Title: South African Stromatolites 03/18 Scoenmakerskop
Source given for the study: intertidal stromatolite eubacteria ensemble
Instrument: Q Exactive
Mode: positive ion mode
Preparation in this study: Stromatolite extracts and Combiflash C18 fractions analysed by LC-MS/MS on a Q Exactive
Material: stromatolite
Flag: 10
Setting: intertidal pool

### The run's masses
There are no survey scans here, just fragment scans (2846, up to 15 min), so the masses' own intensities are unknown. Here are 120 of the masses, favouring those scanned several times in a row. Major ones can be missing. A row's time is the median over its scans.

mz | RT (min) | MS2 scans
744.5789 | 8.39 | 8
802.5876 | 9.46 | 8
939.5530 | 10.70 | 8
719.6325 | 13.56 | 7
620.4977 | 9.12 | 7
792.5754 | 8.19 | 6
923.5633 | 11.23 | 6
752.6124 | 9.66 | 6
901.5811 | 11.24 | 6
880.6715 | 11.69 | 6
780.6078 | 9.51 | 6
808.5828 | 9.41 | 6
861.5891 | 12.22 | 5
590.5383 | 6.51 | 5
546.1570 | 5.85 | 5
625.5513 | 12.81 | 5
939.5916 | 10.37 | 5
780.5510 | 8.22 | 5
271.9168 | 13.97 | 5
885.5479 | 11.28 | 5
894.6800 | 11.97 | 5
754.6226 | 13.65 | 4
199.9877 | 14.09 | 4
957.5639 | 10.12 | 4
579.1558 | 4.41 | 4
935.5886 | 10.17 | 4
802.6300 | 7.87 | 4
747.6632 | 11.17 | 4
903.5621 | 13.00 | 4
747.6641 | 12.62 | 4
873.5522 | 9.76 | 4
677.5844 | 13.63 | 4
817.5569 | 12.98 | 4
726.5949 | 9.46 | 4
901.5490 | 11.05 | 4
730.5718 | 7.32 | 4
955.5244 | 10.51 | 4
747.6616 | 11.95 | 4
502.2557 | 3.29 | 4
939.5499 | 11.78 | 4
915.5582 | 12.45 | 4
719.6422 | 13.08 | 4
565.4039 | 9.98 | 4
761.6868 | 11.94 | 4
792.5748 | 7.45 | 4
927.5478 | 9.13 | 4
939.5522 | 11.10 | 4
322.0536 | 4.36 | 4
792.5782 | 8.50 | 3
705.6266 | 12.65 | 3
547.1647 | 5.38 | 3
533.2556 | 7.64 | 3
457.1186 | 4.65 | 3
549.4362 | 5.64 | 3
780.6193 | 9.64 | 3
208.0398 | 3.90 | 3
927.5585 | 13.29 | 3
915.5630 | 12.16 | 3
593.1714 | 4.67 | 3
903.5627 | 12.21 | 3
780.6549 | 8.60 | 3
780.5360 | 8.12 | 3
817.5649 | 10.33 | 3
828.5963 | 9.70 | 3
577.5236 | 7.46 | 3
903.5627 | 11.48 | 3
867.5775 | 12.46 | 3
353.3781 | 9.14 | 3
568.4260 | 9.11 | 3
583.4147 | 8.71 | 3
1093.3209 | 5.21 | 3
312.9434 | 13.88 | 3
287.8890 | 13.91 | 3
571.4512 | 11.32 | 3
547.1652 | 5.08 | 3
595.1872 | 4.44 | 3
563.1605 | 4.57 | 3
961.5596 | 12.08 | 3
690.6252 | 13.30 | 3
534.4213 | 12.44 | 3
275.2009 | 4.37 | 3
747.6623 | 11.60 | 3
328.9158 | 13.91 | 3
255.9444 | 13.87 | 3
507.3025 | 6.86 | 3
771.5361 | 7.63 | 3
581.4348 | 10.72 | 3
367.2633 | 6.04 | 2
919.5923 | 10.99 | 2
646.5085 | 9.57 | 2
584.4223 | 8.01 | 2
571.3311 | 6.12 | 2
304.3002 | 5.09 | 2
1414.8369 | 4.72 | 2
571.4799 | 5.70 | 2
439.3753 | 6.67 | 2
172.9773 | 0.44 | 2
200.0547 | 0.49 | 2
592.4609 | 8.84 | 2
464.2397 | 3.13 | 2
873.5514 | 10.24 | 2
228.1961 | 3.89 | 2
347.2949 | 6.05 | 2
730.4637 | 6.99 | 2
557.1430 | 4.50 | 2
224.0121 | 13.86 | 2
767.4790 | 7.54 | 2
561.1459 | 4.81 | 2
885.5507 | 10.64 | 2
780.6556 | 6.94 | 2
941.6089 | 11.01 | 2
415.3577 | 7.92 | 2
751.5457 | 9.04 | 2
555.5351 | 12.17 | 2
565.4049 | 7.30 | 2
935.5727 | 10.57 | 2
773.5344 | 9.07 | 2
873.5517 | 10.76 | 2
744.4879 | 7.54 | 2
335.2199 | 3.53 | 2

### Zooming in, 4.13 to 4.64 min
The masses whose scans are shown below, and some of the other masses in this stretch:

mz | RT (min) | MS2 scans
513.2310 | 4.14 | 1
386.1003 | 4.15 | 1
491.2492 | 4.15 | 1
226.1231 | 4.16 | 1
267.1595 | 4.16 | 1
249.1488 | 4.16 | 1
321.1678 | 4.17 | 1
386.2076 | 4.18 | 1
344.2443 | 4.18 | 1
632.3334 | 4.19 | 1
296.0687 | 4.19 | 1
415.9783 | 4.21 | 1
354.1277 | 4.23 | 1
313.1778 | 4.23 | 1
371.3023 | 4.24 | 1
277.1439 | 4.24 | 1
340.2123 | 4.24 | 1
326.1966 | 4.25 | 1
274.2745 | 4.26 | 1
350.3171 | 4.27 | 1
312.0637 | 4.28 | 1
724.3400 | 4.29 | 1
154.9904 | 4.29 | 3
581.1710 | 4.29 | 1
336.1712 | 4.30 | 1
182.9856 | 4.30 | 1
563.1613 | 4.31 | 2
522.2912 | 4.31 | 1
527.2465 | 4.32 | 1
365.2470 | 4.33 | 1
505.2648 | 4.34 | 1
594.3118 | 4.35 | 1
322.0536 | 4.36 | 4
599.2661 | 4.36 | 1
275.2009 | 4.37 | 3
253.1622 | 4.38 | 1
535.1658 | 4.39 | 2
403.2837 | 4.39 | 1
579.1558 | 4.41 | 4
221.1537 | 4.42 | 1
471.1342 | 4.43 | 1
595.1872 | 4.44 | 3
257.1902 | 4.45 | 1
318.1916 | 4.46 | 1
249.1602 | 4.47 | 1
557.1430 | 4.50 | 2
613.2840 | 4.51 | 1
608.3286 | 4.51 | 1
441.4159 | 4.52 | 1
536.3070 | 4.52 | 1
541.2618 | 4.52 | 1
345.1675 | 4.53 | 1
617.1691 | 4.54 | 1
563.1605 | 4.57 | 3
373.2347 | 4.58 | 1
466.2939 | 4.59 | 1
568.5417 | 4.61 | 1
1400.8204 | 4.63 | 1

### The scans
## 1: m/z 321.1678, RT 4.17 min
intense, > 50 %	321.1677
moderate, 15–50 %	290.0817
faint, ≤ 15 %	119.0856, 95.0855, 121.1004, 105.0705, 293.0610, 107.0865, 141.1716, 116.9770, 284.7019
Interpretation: Tentative composition C16H26NaO5+. A better scan would help confirm this.

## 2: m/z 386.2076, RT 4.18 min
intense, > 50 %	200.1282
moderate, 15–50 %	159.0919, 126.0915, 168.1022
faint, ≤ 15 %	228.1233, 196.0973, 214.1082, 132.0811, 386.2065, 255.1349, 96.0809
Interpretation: Tentative composition C21H28N3O4+.
Fragment ions: 126.0915: C7H12NO+ | 159.0919: C10H11N2+ | 168.1022: C9H14NO2+ | 196.0973: C10H14NO3+ (loss of C11H14N2O) | 200.1282: C10H18NO3+ (loss of C11H10N2O) | 214.1082: C10H16NO4+ (loss of C11H12N2) | 228.1233: C11H18NO4+ (loss of C10H10N2) | 386.2065: C21H28N3O4+ precursor

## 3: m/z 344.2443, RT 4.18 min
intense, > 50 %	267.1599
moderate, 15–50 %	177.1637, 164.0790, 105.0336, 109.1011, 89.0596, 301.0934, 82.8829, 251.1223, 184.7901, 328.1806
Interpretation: Fragments with one fitting formula: 109.1011 C8H13+, 89.0596 C4H9O2+. Ranked ion formulas (unconfirmed): C18H34NO5+, score 0.37.

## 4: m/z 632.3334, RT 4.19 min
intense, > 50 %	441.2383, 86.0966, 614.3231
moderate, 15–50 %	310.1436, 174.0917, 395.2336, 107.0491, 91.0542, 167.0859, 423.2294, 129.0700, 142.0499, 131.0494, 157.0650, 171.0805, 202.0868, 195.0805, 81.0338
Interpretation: Mass differences fit H2O to 614.3231. Fragments with one fitting formula: 142.0499 C6H8NO3+, 129.0700 C10H9+, 107.0491 C7H7O+, 91.0542 C7H7+, 86.0966 C5H12N+, 81.0338 C5H5O+. Ranked ion formulas (unconfirmed): C36H46N3O7+, score 0.47.

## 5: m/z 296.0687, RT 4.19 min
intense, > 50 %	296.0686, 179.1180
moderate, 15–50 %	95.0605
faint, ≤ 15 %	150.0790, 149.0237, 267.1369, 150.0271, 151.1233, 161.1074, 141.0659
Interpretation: Composition C18H11NNaO2+; not identified further. Another ion of the same compound would help confirm this.

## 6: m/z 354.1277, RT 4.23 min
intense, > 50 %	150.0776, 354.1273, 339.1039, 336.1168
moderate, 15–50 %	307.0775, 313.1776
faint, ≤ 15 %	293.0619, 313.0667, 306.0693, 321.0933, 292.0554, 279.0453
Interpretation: Ion C19H20N3O2S+, likely [M+H]+ of C19H19N3O2S; structure open.
Fragment ions: 293.0619: C16H11N3OS+• | 306.0693: C17H12N3OS+ | 307.0775: C17H13N3OS+• | 336.1168: C19H18N3OS+ (loss of H2O) | 339.1039: C18H17N3O2S+• | 354.1273: C19H20N3O2S+ precursor

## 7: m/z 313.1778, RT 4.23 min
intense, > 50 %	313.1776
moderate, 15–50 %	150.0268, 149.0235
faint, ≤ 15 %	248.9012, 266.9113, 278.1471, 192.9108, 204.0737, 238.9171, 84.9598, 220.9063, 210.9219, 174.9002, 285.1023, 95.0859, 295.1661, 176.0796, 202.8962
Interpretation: Tentative composition C18H26NaO3+.

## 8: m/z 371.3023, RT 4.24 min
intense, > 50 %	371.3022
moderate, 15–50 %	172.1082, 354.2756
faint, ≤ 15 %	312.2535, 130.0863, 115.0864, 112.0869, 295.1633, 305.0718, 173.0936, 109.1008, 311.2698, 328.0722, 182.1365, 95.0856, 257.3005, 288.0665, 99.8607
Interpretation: [M+H]+ of C19H38N4O3; a weak lead is CCCCCCCCCCCC(=O)NC(CCCN=C(N)N)C(=O)OC or something close to it. Likely class: Carboxylic acids and derivatives.
Fragment ions: 95.0856: C7H11+ | 109.1008: C8H13+ | 112.0869: C5H10N3+ | 115.0864: C5H11N2O+ | 130.0863: C6H12NO2+ | 172.1082: C7H14N3O2+ (loss of C12H25NO) | 311.2698: C18H35N2O2+ (loss of CH4N2O) | 312.2535: C18H34NO3+ (loss of CH5N3) | 354.2756: C19H36N3O3+ (loss of NH3) | 371.3022: C19H39N4O3+ precursor

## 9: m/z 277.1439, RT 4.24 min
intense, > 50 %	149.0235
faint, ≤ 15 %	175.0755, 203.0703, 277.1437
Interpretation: Ion C16H21O4+, likely [M+H]+ of C16H20O4; structure open.
Fragment ions: 149.0235: C8H5O3+ (loss of C8H16O) | 175.0755: C11H11O2+ (loss of C5H10O2) | 203.0703: C12H11O3+ (loss of C4H10O) | 277.1437: C16H21O4+ precursor

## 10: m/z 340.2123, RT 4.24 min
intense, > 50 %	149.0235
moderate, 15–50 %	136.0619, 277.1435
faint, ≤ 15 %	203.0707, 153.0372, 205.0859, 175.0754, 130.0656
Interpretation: Ion C18H30NO5+, likely [M+NH4]+ of C18H26O5; structure open.
Fragment ions: 149.0235: C8H5O3+ | 277.1435: C16H21O4+

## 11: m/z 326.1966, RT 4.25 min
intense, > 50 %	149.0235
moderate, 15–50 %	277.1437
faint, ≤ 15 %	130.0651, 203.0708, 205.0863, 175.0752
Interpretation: Ion C17H28NO5+, likely [M+NH4]+ of C17H24O5; structure open. Likely class: Benzene and substituted derivatives.
Fragment ions: 149.0235: C8H5O3+ | 175.0752: C11H11O2+ | 277.1437: C16H21O4+

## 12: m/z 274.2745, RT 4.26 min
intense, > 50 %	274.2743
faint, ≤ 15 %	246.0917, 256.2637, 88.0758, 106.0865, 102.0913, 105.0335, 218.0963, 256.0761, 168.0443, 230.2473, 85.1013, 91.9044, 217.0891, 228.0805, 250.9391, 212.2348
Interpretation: Composition C16H36NO2+; not identified further.
Fragment ions: 85.1013: C6H13+ (loss of C10H23NO2) | 88.0758: C4H10NO+ (loss of C12H26O) | 102.0913: C5H12NO+ (loss of C11H24O) | 106.0865: C4H12NO2+ (loss of C12H24) | 230.2473: C14H32NO+ (loss of C2H4O) | 256.2637: C16H34NO+ (loss of H2O) | 274.2743: C16H36NO2+ precursor

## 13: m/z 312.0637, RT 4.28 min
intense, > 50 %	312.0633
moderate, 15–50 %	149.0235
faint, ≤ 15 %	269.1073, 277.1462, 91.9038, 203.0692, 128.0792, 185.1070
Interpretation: Ion C18H11NNaO3+, likely [M+Na]+ of C18H11NO3; structure open. Another ion of the same compound would help confirm this.
Fragment ions: 149.0235: C8H5O3+ (loss of C10H6NNa) | 312.0633: C18H11NNaO3+ precursor

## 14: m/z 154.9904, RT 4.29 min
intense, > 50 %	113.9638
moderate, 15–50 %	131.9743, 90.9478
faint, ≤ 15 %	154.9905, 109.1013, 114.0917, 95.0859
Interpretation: Likely iron adduct ion: FeC4H7N2O+.

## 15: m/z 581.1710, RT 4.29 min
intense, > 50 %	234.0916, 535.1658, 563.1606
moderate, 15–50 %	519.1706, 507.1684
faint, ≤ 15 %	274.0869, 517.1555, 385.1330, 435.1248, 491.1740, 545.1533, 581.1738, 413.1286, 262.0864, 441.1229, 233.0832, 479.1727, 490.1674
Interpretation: Ion C36H25N2O6+, likely [M+H]+ of C36H24N2O6; structure open.
Fragment ions: 234.0916: C16H12NO+ | 262.0864: C17H12NO2+ | 274.0869: C18H12NO2+ | 385.1330: C27H17N2O+ (loss of C9H8O5) | 413.1286: C28H17N2O2+ (loss of C8H8O4) | 435.1248: C28H19O5+ (loss of C8H6N2O) | 441.1229: C29H17N2O3+ (loss of C7H8O3) | 517.1555: C35H21N2O3+ (loss of CH2O2 + H2O) | 519.1706: C35H23N2O3+ (loss of CH2O3) | 535.1658: C35H23N2O4+ (loss of CH2O2) | 563.1606: C36H23N2O5+ (loss of H2O) | 581.1738: C36H25N2O6+ precursor

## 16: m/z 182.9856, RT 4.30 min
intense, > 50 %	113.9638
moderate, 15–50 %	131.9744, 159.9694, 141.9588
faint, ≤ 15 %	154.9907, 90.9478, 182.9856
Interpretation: Likely inorganic or metal-containing ion.

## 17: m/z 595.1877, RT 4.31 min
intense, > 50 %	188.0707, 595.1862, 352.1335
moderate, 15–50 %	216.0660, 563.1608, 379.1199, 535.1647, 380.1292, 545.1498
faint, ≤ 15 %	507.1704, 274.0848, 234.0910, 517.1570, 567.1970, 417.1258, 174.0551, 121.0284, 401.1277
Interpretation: Ion C37H27N2O6+, likely [M+H]+ of C37H26N2O6; structure open.
Fragment ions: 121.0284: C7H5O2+ | 174.0551: C10H8NO2+ | 188.0707: C11H10NO2+ | 216.0660: C12H10NO3+ | 234.0910: C16H12NO+ | 274.0848: C15H14O5+• | 352.1335: C24H18NO2+ | 379.1199: C25H17NO3+• | 380.1292: C25H18NO3+ | 401.1277: C27H17N2O2+ (loss of C10H10O4) | 417.1258: C27H17N2O3+ (loss of C10H10O3) | 507.1704: C34H23N2O3+ (loss of C3H4O3) | 517.1570: C35H21N2O3+ (loss of C2H6O3) | 535.1647: C35H23N2O4+ (loss of C2H4O2) | 545.1498: C36H21N2O4+ | 563.1608: C36H23N2O5+ (loss of CH4O) | 595.1862: C37H27N2O6+ precursor

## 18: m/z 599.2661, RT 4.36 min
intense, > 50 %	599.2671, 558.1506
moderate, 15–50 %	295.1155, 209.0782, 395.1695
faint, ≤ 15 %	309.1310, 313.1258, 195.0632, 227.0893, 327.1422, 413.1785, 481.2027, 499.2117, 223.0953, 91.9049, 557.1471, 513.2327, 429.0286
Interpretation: Ion C27H44NaO13+, likely [M+Na]+ of C27H44O13; structure open. Another ion of the same compound would help confirm this.
Fragment ions: 195.0632: C8H12NaO4+ | 209.0782: C9H14NaO4+ | 223.0953: C10H16NaO4+ | 227.0893: C9H16NaO5+ | 295.1155: C13H20NaO6+ | 309.1310: C14H22NaO6+ | 313.1258: C13H22NaO7+ | 327.1422: C14H24NaO7+ | 413.1785: C18H30NaO9+ (loss of C9H14O4) | 481.2027: C22H34NaO10+ (loss of C5H10O3) | 599.2671: C27H44NaO13+ precursor

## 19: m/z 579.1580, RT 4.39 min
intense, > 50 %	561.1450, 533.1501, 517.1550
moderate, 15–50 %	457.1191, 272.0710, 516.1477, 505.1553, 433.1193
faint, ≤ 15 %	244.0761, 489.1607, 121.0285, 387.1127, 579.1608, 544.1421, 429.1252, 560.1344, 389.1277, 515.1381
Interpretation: Ion C36H23N2O6+, likely [M+H]+ of C36H22N2O6; structure open.
Fragment ions: 121.0285: C7H5O2+ | 244.0761: C17H10NO+ | 272.0710: C18H10NO2+ | 387.1127: C26H15N2O2+ (loss of C10H8O4) | 389.1277: C26H17N2O2+ (loss of C10H6O4) | 429.1252: C28H17N2O3+ (loss of C8H6O3) | 433.1193: C27H17N2O4+ (loss of C9H6O2) | 457.1191: C29H17N2O4+ (loss of C7H6O2) | 489.1607: C34H21N2O2+ (loss of C2H2O4) | 505.1553: C34H21N2O3+ (loss of C2H2O3) | 515.1381: C35H19N2O3+ (loss of CH2O2 + H2O) | 516.1477: C35H20N2O3+• | 517.1550: C35H21N2O3+ (loss of CH2O3) | 533.1501: C35H21N2O4+ (loss of CH2O2) | 561.1450: C36H21N2O5+ (loss of H2O) | 579.1608: C36H23N2O6+ precursor

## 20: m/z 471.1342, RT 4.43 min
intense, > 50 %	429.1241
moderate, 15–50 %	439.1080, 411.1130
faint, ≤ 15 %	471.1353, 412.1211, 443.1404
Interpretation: Mass differences fit CH4O to 439.1080, C2H2O to 429.1241, C2H4O2 to 411.1130. Ranked ion formulas (unconfirmed): C17H27O15+, score 0.66; C30H19N2O4+, score 0.17. If right, neutral C17H26O15, [M+H]+. If C17H27O15+: fragment formulas: 443.1404 C16H27O14+, 439.1080 C16H23O14+, 429.1241 C15H25O14+, 411.1130 C15H23O13+.

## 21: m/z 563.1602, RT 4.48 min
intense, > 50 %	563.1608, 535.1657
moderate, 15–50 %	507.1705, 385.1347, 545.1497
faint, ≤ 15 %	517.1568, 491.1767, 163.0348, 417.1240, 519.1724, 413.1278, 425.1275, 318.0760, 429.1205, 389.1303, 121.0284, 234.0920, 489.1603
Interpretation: Tentative composition C36H23N2O5+.
Fragment ions: 121.0284: C7H5O2+ | 163.0348: C4H7N2O5+ | 234.0920: C16H12NO+ | 318.0760: C19H12NO4+ | 385.1347: C27H17N2O+ (loss of C9H6O4) | 389.1303: C26H17N2O2+ (loss of C10H6O3) | 413.1278: C28H17N2O2+ (loss of C8H6O3) | 417.1240: C27H17N2O3+ (loss of C9H6O2) | 425.1275: C29H17N2O2+ (loss of C7H6O3) | 489.1603: C34H21N2O2+ (loss of C2H2O3) | 491.1767: C34H23N2O2+ (loss of C2O3) | 507.1705: C34H23N2O3+ (loss of C2O2) | 517.1568: C35H21N2O3+ (loss of CH2O2) | 519.1724: C35H23N2O3+ (loss of CO2) | 535.1657: C35H23N2O4+ (loss of CO) | 545.1497: C36H21N2O4+ (loss of H2O) | 563.1608: C36H23N2O5+ precursor

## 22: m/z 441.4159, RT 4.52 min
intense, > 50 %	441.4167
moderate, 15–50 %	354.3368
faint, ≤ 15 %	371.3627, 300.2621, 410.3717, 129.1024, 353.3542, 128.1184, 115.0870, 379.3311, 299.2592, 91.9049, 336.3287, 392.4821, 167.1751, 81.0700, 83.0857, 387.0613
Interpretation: Fragments with one fitting formula: 129.1024 C6H13N2O+, 128.1184 C6H14N3+, 115.0870 C5H11N2O+, 83.0857 C6H11+, 81.0700 C6H9+.

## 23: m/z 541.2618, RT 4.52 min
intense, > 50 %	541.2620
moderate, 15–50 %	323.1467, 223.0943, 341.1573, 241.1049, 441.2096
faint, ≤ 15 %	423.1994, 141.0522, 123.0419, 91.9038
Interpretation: Ion C25H42NaO11+, likely [M+Na]+ of C25H42O11; structure open. Likely class: Carboxylic acids and derivatives.
Fragment ions: 123.0419: C5H8NaO2+ | 141.0522: C5H10NaO3+ | 223.0943: C10H16NaO4+ | 241.1049: C10H18NaO5+ | 323.1467: C15H24NaO6+ | 341.1573: C15H26NaO7+ | 423.1994: C20H32NaO8+ (loss of C5H10O3) | 441.2096: C20H34NaO9+ (loss of C5H8O2) | 541.2620: C25H42NaO11+ precursor

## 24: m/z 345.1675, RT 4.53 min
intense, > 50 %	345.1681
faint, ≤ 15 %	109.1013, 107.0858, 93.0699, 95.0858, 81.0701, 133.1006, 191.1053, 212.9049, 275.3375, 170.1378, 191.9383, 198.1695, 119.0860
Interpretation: Tentative composition C18H26NaO5+.
Fragment ions: 81.0701: C6H9+ | 93.0699: C7H9+ | 95.0858: C7H11+ | 107.0858: C8H11+ | 109.1013: C8H13+ | 119.0860: C9H11+ | 133.1006: C10H13+ | 191.1053: C10H16NaO2+ (loss of C8H10O3) | 345.1681: C18H26NaO5+ precursor

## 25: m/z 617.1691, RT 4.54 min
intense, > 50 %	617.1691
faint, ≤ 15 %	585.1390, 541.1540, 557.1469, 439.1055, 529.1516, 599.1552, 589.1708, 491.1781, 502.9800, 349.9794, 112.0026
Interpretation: Ion C37H26N2NaO6+, likely [M+Na]+ of C37H26N2O6; structure open. Likely class: Indoles and derivatives. Another ion of the same compound would help confirm this.
Fragment ions: 112.0026: C4H2NO3+ | 439.1055: C27H16N2NaO3+ (loss of C10H10O3) | 491.1781: C34H23N2O2+ (loss of C3H3NaO4) | 529.1516: C34H22N2NaO3+ (loss of C3H4O3) | 557.1469: C35H22N2NaO4+ (loss of C2H4O2) | 617.1691: C37H26N2NaO6+ precursor

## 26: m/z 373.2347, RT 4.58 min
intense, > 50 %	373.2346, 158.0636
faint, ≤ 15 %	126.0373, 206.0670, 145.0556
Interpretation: Composition C21H34NaO4+; not identified further. Another ion of the same compound would help confirm this.

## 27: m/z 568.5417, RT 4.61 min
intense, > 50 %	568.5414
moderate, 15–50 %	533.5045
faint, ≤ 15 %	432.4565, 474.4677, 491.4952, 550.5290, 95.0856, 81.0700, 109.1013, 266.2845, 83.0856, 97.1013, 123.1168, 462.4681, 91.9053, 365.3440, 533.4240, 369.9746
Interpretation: Tentative composition C34H70N3O3+.
Fragment ions: 81.0700: C6H9+ | 83.0856: C6H11+ | 95.0856: C7H11+ | 97.1013: C7H13+ | 109.1013: C8H13+ | 123.1168: C9H15+ | 266.2845: C18H36N+ | 432.4565: C30H58N+ (loss of C4H12N2O3) | 462.4681: C31H60NO+ (loss of C3H10N2O2) | 474.4677: C32H60NO+ | 491.4952: C32H63N2O+ (loss of C2H7NO2) | 533.5045: C34H65N2O2+ (loss of H2O + NH3) | 550.5290: C34H68N3O2+ (loss of H2O) | 568.5414: C34H70N3O3+ precursor

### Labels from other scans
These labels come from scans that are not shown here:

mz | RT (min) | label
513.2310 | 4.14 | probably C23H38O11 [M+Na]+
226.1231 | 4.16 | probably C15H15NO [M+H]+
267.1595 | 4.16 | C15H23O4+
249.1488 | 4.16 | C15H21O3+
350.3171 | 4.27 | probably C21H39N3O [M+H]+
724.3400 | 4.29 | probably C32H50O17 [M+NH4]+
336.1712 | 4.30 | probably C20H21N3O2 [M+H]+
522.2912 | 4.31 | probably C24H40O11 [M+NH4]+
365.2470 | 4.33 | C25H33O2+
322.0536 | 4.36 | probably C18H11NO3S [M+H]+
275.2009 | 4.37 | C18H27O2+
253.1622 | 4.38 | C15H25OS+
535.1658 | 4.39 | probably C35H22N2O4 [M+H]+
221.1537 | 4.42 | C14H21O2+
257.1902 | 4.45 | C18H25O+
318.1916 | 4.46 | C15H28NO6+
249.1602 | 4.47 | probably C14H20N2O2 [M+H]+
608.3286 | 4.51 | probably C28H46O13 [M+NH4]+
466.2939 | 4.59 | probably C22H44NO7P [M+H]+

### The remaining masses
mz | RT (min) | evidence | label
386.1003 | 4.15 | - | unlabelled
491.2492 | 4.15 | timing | probably [M+H]+ of the molecule that gives 513.2310 (C23H38O11)
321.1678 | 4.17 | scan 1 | tentatively C16H26NaO5+
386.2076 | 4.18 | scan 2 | tentatively C21H28N3O4+
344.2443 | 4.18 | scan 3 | unlabelled
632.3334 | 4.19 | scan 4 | unlabelled
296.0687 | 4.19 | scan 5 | probably C18H11NNaO2+
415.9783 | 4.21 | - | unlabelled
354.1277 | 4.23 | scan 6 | probably C19H19N3O2S [M+H]+
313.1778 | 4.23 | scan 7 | tentatively C18H26NaO3+
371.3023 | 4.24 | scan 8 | tentatively CCCCCCCCCCCC(=O)NC(CCCN=C(N)N)C(=O)OC or an isomer, C19H38N4O3 [M+H]+
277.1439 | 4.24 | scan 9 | probably C16H20O4 [M+H]+
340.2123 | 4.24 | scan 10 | probably C18H26O5 [M+NH4]+
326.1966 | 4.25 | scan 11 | probably C17H24O5 [M+NH4]+
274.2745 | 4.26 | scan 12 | C16H36NO2+
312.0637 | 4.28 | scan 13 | probably C18H11NO3 [M+Na]+
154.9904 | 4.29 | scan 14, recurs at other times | probably an iron adduct ion (perhaps background, or a peak's tail)
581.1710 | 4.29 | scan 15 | probably C36H24N2O6 [M+H]+
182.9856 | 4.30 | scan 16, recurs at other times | probably an inorganic or metal-containing ion (perhaps background, or a peak's tail)
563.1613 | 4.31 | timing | probably [M+H-H2O]+ of the molecule that gives 581.1710 (C36H24N2O6)
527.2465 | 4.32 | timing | probably [M+Na]+ of the molecule that gives 522.2912 (C24H40O11)
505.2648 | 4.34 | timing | probably [M+H]+ of the molecule that gives 522.2912 (C24H40O11)
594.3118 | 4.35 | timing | probably [M+NH4]+ of the molecule that gives 599.2661 (C27H44O13)
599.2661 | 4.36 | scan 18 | probably C27H44O13 [M+Na]+
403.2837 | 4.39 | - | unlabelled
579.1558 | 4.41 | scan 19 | probably C36H22N2O6 [M+H]+
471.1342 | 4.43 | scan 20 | unlabelled
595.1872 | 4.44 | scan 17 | probably C37H26N2O6 [M+H]+
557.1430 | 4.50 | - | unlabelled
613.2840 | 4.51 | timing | probably [M+Na]+ of the molecule that gives 608.3286 (C28H46O13)
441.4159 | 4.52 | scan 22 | unlabelled
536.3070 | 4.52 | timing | probably [M+NH4]+ of the molecule that gives 541.2618 (C25H42O11)
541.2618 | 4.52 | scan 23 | probably C25H42O11 [M+Na]+
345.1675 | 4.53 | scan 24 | tentatively C18H26NaO5+
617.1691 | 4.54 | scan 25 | probably C37H26N2O6 [M+Na]+
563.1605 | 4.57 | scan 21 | tentatively C36H23N2O5+
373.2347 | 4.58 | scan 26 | probably C21H34NaO4+
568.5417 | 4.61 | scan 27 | tentatively C34H70N3O3+
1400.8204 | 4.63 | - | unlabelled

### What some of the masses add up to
- At 4.14 min, 2 masses probably come from one molecule, C23H38O11: 513.2310 [M+Na]+ and 491.2492 [M+H]+.
- At 4.29 min, 2 masses probably come from one molecule, C36H24N2O6: 581.1710 [M+H]+ and 563.1613 [M+H-H2O]+.
- At 4.31 min, 3 masses probably come from one molecule, C24H40O11: 522.2912 [M+NH4]+, 505.2648 [M+H]+ and 527.2465 [M+Na]+.
- At 4.36 min, 2 masses probably come from one molecule, C27H44O13: 599.2661 [M+Na]+ and 594.3118 [M+NH4]+.
- At 4.51 min, 2 masses probably come from one molecule, C28H46O13: 608.3286 [M+NH4]+ and 613.2840 [M+Na]+.
- At 4.52 min, 2 masses probably come from one molecule, C25H42O11: 541.2618 [M+Na]+ and 536.3070 [M+NH4]+.